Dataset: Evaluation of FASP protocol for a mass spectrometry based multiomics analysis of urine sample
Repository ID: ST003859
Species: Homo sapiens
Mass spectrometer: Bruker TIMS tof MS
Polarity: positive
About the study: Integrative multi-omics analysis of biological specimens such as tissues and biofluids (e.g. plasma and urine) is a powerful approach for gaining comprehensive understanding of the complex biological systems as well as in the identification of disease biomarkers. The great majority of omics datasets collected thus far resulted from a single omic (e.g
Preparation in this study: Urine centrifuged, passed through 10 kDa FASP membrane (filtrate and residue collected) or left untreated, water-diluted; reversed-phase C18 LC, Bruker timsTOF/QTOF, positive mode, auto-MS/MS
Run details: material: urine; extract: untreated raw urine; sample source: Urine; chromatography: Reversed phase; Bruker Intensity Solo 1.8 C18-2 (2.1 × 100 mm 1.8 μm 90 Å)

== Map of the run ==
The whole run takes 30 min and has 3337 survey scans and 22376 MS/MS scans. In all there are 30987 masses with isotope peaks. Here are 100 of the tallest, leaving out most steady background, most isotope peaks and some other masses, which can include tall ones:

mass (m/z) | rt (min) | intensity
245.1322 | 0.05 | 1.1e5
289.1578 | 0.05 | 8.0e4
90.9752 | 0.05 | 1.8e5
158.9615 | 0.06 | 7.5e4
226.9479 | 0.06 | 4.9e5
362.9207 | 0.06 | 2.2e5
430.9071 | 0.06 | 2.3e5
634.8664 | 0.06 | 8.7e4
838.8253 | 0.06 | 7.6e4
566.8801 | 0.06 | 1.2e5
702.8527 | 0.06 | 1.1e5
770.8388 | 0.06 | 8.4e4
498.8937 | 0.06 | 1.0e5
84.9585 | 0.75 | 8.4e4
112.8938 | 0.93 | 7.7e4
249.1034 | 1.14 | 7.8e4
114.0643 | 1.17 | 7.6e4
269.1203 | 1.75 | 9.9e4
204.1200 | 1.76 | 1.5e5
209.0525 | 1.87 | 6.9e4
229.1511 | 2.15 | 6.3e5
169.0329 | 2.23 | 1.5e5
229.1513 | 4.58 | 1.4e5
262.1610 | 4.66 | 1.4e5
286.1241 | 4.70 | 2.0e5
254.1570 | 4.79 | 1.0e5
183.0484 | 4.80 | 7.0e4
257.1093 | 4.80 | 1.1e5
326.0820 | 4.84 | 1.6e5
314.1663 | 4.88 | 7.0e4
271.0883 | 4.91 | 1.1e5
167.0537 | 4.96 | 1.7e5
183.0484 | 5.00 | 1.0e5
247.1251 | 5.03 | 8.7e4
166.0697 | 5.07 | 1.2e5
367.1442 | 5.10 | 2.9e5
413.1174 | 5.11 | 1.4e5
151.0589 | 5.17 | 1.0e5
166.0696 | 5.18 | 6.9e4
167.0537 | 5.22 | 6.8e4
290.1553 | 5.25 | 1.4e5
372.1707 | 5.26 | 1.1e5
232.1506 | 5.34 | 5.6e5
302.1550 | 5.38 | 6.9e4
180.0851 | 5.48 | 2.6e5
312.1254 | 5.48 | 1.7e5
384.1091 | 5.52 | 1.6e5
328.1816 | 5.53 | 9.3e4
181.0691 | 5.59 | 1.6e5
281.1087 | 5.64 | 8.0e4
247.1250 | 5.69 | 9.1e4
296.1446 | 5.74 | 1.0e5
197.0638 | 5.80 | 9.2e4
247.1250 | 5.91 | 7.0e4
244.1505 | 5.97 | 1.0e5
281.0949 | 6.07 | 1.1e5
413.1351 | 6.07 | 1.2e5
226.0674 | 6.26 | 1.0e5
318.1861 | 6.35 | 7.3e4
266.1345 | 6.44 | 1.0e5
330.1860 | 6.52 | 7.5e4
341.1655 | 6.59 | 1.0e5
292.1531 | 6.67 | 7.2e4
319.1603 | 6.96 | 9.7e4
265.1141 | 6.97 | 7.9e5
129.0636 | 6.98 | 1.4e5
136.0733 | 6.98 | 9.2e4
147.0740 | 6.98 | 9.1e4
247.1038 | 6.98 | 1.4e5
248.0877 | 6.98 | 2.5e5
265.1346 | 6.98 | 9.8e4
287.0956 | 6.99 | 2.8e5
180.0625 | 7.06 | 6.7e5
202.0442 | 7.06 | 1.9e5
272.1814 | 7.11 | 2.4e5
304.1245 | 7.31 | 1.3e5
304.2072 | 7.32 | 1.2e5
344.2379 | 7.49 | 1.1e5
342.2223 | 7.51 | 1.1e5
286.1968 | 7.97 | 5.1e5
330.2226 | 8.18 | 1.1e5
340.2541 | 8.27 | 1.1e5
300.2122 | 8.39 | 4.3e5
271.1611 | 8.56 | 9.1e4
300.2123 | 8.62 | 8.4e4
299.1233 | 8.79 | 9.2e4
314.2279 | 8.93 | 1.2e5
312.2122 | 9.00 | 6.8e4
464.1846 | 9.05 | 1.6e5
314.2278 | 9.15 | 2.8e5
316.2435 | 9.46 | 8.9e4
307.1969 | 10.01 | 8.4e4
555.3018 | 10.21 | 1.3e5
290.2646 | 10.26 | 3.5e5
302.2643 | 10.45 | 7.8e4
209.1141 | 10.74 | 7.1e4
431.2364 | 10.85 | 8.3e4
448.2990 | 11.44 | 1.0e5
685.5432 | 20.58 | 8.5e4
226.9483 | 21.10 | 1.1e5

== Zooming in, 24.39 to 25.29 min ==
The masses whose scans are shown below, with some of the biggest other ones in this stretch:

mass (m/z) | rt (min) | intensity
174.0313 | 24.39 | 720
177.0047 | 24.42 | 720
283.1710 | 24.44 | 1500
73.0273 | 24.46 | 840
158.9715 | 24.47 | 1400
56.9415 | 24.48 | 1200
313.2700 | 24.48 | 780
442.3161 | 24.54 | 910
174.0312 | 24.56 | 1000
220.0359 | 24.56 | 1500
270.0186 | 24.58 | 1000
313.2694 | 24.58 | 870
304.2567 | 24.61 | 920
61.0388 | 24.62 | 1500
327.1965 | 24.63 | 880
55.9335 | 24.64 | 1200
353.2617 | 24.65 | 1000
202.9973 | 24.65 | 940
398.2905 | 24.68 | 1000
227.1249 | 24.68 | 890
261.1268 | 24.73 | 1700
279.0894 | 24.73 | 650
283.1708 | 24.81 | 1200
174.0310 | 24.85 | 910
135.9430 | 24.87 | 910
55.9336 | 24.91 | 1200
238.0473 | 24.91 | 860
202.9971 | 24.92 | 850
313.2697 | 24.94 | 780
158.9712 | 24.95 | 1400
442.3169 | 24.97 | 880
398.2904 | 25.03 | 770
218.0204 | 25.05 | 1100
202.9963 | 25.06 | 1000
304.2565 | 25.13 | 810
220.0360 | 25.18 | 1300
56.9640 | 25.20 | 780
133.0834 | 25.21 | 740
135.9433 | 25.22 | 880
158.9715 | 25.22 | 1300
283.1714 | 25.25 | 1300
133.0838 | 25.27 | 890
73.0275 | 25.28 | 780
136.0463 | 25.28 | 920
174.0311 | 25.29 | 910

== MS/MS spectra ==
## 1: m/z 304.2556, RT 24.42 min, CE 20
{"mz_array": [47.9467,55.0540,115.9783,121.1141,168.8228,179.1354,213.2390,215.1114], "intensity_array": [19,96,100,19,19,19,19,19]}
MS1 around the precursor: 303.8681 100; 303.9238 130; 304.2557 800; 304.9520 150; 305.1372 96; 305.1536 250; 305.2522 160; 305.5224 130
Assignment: Ion formula probably C18H35NNaO+. This ion alone may not settle the call. Much of the strong signal is not assigned to this ion.

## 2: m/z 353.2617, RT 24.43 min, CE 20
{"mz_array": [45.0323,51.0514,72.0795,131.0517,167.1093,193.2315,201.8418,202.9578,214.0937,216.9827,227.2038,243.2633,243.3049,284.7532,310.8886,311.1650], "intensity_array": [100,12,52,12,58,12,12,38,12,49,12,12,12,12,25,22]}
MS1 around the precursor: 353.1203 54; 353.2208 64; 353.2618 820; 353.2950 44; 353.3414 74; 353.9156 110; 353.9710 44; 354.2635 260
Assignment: Small ions: 72.0795 C4H10N+, 45.0323 C2H5O+.

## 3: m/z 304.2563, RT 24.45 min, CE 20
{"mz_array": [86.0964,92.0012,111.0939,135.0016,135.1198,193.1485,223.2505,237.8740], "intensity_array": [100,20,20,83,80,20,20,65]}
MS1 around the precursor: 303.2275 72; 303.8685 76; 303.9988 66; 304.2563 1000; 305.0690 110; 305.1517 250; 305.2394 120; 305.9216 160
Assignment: Ion formula probably C18H35NNaO+. This ion alone may not settle the call. Much of the strong signal is not assigned to this ion.

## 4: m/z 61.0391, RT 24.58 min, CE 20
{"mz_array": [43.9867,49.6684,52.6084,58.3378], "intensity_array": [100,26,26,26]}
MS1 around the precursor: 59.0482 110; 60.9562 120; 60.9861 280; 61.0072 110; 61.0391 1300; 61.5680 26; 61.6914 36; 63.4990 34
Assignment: Ion formula probably CH5N2O+. A better scan would help confirm this. Much of the strong signal is not assigned to this ion.

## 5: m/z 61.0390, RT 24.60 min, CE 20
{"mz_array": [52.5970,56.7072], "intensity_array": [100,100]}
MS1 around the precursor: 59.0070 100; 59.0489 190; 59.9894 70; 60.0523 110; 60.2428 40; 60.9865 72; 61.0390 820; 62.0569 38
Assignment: Ion formula probably CH5N2O+. A better scan would help confirm this. Much of the strong signal is not assigned to this ion.

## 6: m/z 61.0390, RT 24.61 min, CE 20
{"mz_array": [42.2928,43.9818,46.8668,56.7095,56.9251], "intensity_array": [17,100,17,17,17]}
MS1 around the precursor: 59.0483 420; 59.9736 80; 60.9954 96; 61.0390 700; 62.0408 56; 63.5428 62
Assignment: Ion formula probably CH5N2O+. A better scan would help confirm this. Much of the strong signal is not assigned to this ion.

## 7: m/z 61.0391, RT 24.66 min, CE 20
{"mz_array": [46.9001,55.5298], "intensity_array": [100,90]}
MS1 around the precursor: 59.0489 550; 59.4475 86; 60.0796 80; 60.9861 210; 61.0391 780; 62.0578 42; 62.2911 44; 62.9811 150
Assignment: Ion formula probably CH5N2O+. A better scan would help confirm this. Much of the strong signal is not assigned to this ion.

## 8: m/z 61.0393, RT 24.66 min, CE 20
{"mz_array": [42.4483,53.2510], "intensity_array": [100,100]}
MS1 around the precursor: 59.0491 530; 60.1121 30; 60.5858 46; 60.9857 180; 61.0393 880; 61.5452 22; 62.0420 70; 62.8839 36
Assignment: Ion formula probably CH5N2O+. A better scan would help confirm this. Much of the strong signal is not assigned to this ion.

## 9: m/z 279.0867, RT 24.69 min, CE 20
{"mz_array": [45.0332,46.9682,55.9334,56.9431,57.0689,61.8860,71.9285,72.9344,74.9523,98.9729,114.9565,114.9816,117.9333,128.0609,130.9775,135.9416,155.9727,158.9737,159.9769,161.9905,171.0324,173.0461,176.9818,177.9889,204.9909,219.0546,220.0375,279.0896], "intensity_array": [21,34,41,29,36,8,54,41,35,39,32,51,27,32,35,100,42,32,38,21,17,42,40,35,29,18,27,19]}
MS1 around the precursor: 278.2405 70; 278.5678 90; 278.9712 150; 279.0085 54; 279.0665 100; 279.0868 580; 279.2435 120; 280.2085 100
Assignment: Small ions: 57.0689 C4H9+, 45.0332 C2H5O+. The spectrum may be mixed.

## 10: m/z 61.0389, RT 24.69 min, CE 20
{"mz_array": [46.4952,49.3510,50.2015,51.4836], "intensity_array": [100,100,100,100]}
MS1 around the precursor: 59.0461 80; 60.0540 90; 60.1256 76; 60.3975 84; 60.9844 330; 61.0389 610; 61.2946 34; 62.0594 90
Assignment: Ion formula probably CH5N2O+. A better scan would help confirm this.

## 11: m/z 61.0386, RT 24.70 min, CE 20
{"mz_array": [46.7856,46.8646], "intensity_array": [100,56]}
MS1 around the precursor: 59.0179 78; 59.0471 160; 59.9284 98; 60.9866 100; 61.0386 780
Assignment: Ion formula probably CH5N2O+. A better scan would help confirm this. Much of the strong signal is not assigned to this ion.

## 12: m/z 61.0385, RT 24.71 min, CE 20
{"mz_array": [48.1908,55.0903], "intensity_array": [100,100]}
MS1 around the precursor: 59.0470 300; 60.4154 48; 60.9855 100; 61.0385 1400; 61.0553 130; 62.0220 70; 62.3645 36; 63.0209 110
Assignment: Ion formula probably CH5N2O+. A better scan would help confirm this. Much of the strong signal is not assigned to this ion.

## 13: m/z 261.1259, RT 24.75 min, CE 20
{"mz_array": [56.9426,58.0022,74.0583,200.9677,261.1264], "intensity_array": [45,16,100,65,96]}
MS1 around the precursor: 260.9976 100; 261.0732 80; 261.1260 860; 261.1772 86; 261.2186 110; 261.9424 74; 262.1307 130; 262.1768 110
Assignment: Ion formula probably C10H22NaO6+. This ion alone may not settle the call.

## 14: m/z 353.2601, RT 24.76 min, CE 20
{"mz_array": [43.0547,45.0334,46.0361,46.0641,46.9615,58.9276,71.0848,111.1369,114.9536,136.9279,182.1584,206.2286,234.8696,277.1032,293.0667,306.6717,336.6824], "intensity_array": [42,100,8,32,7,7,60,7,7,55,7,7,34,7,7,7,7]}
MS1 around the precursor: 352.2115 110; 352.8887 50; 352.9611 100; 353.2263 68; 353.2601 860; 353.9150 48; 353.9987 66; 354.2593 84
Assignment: Small ions: 71.0848 C5H11+, 46.0641 C2H8N+, 45.0334 C2H5O+, 43.0547 C3H7+.

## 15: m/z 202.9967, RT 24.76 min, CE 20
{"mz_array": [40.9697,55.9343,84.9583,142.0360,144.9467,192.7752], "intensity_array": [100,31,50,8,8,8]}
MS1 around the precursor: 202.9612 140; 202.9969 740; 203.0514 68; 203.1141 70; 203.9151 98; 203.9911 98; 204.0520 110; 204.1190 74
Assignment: Likely inorganic or metal-containing ion. (p = 0.65)

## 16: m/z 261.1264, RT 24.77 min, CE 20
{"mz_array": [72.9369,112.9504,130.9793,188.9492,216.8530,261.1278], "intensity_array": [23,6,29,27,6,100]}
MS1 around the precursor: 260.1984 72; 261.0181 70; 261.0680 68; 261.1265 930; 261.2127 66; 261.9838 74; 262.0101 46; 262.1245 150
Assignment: Ion formula probably C10H22NaO6+. This ion alone may not settle the call.

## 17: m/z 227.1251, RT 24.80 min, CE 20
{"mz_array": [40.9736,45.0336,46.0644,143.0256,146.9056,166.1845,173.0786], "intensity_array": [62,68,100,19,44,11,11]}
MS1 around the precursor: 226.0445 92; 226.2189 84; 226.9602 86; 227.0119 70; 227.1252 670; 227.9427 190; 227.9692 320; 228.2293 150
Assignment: Small ions: 46.0644 C2H8N+, 45.0336 C2H5O+.

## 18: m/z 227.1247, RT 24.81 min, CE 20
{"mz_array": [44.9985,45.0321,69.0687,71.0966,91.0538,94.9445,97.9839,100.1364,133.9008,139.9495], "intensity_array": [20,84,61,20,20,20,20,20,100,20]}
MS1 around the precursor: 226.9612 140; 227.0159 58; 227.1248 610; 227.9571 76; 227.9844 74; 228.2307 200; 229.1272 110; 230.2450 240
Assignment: Small ions: 69.0687 C5H9+, 45.0321 C2H5O+.

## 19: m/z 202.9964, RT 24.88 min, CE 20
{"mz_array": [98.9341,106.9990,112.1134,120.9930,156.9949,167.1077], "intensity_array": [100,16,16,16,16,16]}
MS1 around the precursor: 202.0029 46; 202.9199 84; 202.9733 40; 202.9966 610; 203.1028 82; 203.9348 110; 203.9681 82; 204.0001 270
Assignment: Likely iron adduct ion: FeC6H11O4+. A better scan would help confirm this. (p = 0.76)

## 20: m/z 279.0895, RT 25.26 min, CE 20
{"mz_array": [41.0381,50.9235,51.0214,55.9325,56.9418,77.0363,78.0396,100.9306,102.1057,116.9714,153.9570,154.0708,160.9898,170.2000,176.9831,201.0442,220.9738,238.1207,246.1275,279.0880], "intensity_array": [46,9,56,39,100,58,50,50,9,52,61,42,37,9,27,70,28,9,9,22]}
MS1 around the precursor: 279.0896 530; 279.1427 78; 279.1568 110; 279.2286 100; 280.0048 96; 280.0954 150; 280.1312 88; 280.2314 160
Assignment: Precursor loses C6H6 to 201.0442. Small ions: 41.0381 C3H5+.

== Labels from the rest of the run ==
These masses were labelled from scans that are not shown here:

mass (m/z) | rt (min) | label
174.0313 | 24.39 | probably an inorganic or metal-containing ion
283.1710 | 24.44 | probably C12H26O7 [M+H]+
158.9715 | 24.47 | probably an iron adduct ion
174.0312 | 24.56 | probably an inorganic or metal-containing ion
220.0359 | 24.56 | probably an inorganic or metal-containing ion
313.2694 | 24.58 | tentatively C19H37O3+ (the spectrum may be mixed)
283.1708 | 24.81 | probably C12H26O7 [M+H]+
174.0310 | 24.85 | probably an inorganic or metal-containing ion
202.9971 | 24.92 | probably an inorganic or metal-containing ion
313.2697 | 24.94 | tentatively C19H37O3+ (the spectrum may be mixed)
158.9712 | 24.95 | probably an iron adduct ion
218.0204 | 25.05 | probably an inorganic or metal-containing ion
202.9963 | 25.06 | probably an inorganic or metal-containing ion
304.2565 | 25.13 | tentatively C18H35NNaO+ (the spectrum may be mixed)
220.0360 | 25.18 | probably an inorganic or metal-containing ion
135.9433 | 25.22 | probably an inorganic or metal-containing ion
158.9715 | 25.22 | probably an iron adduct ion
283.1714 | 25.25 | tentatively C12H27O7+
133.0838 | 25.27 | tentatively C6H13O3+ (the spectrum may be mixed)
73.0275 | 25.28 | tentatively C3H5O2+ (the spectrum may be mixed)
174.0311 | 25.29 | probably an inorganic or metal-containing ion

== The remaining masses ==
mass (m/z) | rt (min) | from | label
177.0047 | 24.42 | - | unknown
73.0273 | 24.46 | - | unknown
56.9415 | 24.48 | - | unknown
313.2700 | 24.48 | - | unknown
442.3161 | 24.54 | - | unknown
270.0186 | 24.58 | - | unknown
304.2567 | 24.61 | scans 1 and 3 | tentatively C18H35NNaO+ (the spectrum may be mixed)
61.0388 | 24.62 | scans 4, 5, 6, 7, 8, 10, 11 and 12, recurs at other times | tentatively CH5N2O+ (the spectrum may be mixed) (perhaps background, or a peak's tail)
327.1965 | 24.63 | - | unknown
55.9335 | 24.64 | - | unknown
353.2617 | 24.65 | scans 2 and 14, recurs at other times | unknown (perhaps background, or a peak's tail)
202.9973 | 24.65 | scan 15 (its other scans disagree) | probably an inorganic or metal-containing ion
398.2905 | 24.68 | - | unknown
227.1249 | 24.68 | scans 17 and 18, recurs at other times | unknown (perhaps background, or a peak's tail)
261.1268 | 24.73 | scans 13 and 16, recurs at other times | tentatively C10H22NaO6+ (perhaps background, or a peak's tail)
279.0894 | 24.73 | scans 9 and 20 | unknown
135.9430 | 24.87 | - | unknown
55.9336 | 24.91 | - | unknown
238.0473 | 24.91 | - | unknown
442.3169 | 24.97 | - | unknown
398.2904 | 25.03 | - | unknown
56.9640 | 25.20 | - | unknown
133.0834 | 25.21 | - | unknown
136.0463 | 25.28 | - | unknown